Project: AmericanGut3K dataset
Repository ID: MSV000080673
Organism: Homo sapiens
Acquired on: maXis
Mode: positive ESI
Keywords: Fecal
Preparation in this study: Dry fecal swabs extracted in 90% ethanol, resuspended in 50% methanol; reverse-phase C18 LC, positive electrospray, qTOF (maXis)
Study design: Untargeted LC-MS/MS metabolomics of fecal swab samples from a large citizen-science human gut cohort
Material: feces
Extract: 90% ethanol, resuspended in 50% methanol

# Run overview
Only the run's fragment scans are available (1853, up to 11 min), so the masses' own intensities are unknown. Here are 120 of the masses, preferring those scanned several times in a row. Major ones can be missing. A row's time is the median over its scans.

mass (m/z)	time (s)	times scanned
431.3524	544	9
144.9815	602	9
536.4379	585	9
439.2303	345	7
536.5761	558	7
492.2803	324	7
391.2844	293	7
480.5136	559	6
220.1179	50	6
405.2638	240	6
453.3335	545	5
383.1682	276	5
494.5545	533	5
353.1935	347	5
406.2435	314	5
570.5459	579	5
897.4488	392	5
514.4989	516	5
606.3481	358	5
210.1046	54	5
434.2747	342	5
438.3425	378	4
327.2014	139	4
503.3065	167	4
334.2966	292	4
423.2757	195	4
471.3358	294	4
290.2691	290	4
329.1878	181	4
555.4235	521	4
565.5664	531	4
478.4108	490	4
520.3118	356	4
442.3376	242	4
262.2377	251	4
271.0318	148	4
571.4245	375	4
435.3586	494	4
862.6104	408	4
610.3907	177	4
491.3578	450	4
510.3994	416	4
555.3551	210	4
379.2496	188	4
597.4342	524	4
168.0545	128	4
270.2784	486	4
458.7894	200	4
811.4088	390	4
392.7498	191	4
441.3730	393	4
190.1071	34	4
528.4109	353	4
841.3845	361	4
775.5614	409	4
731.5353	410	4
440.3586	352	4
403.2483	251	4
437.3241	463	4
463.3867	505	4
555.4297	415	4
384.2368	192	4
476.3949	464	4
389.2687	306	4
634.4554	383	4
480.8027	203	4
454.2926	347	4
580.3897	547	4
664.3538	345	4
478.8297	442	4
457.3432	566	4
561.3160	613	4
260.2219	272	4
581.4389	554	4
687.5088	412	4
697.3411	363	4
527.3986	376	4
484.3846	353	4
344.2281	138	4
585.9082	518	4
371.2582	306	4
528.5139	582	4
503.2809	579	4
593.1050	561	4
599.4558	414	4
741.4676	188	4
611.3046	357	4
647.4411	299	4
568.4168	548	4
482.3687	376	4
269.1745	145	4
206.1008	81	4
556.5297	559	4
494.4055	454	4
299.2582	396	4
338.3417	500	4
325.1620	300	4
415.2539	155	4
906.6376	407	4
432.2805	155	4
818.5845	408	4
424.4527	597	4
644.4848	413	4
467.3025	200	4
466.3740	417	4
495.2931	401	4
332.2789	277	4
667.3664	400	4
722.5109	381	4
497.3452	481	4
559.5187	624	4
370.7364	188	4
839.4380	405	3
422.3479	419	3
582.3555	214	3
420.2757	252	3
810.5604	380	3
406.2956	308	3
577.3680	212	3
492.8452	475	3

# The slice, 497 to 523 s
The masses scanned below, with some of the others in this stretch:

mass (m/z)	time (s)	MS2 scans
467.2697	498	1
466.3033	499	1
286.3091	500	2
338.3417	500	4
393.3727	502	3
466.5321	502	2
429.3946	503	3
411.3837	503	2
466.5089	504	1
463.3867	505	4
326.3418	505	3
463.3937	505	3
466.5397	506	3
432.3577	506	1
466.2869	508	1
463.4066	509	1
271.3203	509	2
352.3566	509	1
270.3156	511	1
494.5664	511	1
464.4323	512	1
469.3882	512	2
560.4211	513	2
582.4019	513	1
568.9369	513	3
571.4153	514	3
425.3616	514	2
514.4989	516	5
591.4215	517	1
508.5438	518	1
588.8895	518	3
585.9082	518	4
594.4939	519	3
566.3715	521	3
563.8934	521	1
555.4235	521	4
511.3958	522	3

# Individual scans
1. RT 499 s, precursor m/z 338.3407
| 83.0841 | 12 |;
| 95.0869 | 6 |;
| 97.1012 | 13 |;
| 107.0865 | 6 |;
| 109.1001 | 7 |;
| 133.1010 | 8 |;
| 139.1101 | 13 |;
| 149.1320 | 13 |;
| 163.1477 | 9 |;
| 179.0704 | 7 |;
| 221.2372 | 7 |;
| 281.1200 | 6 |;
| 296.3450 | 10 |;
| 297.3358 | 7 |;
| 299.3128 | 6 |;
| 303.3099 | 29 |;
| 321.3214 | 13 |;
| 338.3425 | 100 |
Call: Tentative composition C22H44NO+.

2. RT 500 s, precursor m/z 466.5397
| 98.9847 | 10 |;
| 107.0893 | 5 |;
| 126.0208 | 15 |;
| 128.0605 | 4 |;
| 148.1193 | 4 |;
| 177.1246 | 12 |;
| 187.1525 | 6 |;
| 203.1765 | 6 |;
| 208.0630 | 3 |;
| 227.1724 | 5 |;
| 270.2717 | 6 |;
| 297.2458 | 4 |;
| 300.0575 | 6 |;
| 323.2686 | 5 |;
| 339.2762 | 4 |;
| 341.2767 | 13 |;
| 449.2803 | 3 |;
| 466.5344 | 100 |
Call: Unassigned.

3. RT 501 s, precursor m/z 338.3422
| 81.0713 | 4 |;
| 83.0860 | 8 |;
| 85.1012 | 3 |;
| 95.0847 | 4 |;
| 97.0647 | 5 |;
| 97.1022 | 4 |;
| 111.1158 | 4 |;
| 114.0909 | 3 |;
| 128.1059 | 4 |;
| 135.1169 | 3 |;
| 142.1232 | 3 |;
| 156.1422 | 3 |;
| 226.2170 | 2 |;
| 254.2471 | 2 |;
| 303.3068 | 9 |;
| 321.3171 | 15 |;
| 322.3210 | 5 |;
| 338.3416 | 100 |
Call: Fragment formulas: 128.1059 C7H14NO+, 111.1158 C8H15+, 97.0647 C6H9O+, 83.0860 C6H11+. The ion is C22H44NO+. (p = 0.96) Class: Fatty Acyls.

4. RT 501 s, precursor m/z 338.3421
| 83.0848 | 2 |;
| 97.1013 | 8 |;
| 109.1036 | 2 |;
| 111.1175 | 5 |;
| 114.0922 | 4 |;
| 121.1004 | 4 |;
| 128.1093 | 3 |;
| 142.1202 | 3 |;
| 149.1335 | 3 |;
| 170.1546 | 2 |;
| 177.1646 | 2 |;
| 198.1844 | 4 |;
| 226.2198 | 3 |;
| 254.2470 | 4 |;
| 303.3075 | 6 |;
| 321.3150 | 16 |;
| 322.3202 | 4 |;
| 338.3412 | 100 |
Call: The ion is C22H44NO+. This scan alone may not settle the call.

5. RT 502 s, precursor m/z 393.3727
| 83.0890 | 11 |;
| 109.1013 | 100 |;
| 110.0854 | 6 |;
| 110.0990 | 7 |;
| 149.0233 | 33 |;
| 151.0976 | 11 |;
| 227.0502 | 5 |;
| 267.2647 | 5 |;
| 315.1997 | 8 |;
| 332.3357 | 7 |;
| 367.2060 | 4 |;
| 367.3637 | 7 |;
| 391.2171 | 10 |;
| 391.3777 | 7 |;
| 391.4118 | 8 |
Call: The ion is C26H49O2+. This scan alone may not settle the call. (p = 0.90)

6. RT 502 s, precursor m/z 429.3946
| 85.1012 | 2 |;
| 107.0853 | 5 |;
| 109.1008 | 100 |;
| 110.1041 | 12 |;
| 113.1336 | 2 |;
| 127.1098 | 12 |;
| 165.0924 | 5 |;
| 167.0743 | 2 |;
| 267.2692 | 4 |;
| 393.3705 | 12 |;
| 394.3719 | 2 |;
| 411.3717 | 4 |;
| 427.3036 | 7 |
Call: The ion is C26H53O4+. This scan alone may not settle the call. (p = 0.91)

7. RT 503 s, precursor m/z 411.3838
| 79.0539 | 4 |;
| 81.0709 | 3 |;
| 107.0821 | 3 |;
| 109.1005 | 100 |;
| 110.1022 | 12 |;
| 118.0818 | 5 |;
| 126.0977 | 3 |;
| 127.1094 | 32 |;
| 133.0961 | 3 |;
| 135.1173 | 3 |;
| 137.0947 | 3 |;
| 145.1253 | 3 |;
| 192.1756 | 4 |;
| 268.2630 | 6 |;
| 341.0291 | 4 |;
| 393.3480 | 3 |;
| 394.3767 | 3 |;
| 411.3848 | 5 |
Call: The ion is C26H51O3+. This scan alone may not settle the call. (p = 0.96)

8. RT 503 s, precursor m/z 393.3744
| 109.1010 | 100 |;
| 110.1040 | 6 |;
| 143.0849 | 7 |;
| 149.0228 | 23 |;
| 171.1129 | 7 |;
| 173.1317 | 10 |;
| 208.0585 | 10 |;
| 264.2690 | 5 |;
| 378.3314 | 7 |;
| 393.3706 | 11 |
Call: Tentative composition C26H49O2+. This scan alone may not settle the call. (p = 0.79)

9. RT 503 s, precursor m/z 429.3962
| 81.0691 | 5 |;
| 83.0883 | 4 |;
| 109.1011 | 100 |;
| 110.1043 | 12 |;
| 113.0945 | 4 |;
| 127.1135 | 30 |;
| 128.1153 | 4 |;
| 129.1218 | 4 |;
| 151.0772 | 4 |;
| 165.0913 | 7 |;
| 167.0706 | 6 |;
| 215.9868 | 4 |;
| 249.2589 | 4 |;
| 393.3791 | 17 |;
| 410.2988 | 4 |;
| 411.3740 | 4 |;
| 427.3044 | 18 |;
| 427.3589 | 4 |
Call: Tentative composition C26H53O4+. This scan alone may not settle the call. (p = 0.88)

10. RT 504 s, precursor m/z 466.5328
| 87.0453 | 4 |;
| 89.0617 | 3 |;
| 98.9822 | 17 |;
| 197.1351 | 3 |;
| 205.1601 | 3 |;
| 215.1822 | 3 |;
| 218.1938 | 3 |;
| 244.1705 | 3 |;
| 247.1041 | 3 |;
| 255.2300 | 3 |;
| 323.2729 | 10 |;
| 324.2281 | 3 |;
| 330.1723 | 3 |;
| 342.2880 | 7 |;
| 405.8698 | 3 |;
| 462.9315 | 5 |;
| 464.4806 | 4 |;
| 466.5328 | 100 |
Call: Tentative composition C32H68N+. This scan alone may not settle the call.

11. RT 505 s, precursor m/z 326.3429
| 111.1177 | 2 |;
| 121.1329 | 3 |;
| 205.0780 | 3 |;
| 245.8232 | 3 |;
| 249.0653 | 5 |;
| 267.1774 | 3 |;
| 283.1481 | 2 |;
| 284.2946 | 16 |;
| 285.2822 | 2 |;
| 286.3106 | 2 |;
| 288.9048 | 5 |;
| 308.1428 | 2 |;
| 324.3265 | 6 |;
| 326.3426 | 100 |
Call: The ion is C21H44NO+. This scan alone may not settle the call.

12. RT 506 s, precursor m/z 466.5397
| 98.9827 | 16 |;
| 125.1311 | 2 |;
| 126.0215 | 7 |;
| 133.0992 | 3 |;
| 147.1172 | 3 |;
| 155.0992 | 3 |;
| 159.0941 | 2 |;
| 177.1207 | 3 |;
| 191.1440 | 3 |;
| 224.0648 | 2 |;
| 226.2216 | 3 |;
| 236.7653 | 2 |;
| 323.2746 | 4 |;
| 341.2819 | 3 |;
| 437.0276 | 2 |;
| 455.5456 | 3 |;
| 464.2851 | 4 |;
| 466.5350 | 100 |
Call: Low-mass fragments fit 147.1172 C11H15+.

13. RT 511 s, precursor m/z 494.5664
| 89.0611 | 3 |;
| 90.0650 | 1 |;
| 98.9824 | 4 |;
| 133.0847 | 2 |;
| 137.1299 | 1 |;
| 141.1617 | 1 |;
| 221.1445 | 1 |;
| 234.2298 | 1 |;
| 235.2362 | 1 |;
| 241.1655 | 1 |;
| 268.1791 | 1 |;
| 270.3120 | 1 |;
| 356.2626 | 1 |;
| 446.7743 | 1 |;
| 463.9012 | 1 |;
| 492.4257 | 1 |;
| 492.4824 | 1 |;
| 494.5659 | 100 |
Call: Tentative composition C34H72N+. This scan alone may not settle the call.

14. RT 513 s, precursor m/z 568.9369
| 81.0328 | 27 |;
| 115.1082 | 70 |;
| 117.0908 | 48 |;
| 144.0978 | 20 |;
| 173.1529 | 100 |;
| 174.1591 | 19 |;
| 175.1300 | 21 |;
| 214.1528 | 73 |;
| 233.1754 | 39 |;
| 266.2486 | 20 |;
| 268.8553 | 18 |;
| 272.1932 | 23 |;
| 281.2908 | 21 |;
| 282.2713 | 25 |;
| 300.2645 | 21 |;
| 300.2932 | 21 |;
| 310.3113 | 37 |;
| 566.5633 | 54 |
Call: No annotation.

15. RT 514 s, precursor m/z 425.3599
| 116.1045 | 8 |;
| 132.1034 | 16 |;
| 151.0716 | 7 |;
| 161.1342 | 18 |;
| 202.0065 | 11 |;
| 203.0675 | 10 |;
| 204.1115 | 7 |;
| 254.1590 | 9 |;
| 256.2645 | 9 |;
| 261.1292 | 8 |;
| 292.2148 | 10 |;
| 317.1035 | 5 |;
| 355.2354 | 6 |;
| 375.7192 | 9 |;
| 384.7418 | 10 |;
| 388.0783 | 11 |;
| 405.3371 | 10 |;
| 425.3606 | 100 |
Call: Tentative composition C26H49O4+. This scan alone may not settle the call.

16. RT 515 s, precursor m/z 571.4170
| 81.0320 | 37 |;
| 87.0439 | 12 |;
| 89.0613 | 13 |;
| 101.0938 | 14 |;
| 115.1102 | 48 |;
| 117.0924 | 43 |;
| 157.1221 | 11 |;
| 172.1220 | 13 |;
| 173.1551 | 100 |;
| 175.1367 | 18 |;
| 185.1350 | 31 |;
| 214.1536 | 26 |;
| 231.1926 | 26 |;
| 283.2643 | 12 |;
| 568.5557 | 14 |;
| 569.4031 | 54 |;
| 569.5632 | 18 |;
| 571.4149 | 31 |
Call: Low-mass fragments fit 87.0439 C4H7O2+.

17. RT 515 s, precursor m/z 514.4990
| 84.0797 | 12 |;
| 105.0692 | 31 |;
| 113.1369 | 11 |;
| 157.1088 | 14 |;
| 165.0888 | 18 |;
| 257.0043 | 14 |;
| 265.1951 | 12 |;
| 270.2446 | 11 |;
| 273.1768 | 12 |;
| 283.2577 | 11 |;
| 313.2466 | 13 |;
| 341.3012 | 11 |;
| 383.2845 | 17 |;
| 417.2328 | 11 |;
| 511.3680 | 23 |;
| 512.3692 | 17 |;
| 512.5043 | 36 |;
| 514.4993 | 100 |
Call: Low-mass fragments fit 105.0692 C8H9+, 84.0797 C5H10N+. Commonly read as 84.0797 (lysine or pipecolate immonium), though other structures fit.

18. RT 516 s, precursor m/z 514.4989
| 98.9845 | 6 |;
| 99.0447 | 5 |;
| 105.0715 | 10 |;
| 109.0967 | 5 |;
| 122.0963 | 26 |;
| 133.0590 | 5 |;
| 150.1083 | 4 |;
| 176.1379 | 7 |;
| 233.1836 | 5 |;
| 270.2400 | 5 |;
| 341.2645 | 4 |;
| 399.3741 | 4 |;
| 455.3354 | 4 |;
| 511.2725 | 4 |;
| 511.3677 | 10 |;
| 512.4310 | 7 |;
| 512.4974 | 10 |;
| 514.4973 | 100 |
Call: Low-mass fragments fit 122.0963 C8H12N+, 99.0447 C5H7O2+.

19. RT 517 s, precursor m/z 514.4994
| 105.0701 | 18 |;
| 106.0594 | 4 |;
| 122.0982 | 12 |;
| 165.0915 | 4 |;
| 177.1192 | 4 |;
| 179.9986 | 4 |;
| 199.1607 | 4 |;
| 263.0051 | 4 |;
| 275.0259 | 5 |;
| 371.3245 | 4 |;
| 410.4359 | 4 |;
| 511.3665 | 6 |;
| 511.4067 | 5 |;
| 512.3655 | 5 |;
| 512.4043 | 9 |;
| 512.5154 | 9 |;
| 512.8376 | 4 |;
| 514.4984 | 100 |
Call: Low-mass fragments fit 165.0915 C10H13O2+, 105.0701 C8H9+.

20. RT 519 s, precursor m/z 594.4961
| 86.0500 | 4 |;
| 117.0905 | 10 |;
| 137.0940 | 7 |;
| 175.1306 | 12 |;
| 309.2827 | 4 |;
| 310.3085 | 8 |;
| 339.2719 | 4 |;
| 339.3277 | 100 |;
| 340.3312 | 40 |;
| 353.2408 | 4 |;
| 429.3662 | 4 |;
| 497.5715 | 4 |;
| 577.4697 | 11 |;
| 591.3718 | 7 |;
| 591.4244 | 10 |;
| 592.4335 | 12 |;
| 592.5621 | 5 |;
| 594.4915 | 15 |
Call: Tentative composition C32H68NO8+. Another ion of the same compound would help confirm this. Some main peaks are unassigned, so the spectrum may be mixed.

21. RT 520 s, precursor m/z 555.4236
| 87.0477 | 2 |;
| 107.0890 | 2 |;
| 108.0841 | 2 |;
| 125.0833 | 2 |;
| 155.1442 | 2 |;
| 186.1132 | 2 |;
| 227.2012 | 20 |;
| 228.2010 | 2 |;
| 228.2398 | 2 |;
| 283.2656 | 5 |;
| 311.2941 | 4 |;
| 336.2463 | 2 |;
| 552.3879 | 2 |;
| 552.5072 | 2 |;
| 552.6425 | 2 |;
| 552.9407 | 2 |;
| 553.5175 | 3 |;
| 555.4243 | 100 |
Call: Tentatively CCCCCCCCCCCC(=O)OCCOCCOCCOCCOCCOCCCCCCCC or a related isomer (C30H60O7, [M+Na]+). This scan alone may not settle the call. (p = 0.61)

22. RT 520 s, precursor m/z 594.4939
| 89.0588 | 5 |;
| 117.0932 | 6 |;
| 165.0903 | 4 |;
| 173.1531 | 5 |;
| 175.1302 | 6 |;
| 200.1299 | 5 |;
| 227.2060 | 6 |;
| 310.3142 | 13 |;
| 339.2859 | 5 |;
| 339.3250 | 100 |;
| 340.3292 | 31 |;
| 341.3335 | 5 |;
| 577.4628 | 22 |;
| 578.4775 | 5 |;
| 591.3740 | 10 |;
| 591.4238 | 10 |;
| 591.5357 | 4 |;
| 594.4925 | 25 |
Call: Peaks explained: 577.4628 C32H65O8+, 173.1531 C10H21O2+, 165.0903 C10H13O2+. Likely formula C32H64O8 ([M+NH4]+, ion C32H68NO8+). Some main peaks are unassigned, so the spectrum may be mixed.

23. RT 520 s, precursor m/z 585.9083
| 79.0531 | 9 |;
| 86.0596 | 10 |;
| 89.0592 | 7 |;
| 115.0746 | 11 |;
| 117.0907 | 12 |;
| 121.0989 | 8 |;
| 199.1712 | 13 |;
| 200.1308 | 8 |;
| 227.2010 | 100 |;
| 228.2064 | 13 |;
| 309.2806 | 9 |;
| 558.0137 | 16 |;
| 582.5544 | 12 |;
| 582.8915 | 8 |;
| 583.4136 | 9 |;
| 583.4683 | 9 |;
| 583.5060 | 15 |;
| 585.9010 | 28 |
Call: Low-mass fragments fit 89.0592 C4H9O2+, 86.0596 C4H8NO+.

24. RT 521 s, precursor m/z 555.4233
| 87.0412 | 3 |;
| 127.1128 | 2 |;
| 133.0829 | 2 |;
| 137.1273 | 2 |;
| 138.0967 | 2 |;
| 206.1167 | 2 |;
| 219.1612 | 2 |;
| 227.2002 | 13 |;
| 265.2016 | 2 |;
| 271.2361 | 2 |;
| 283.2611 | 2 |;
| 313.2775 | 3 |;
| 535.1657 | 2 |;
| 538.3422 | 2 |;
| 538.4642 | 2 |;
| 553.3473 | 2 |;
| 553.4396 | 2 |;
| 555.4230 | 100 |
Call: The ion is C30H60NaO7+. This scan alone may not settle the call.

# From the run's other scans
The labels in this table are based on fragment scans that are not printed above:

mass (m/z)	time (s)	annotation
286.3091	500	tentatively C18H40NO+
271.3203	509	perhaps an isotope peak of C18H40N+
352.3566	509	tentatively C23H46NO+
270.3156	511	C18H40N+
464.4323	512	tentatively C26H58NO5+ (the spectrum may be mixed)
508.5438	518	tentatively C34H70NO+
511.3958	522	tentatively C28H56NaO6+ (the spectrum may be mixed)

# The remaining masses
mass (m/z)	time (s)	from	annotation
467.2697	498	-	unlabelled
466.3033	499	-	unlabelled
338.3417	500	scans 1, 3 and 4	tentatively C22H44NO+
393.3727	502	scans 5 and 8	probably C26H49O2+
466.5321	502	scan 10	tentatively C32H68N+
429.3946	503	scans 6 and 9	probably C26H53O4+
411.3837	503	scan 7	probably C26H51O3+
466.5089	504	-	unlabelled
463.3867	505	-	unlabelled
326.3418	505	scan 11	probably C21H44NO+
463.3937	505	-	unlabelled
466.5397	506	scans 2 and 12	unlabelled
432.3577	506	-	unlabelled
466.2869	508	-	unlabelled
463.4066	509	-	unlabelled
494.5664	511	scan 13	tentatively C34H72N+
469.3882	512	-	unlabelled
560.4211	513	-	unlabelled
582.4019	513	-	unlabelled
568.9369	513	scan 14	unlabelled
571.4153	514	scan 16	unlabelled
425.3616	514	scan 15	tentatively C26H49O4+
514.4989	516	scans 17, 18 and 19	unlabelled
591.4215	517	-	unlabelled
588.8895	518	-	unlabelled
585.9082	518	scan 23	unlabelled
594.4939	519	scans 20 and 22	probably C32H64O8 [M+NH4]+ (the spectrum may be mixed)
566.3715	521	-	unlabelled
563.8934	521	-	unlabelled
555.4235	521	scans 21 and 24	tentatively CCCCCCCCCCCC(=O)OCCOCCOCCOCCOCCOCCCCCCCC or an isomer, C30H60O7 [M+Na]+, usually a lab contaminant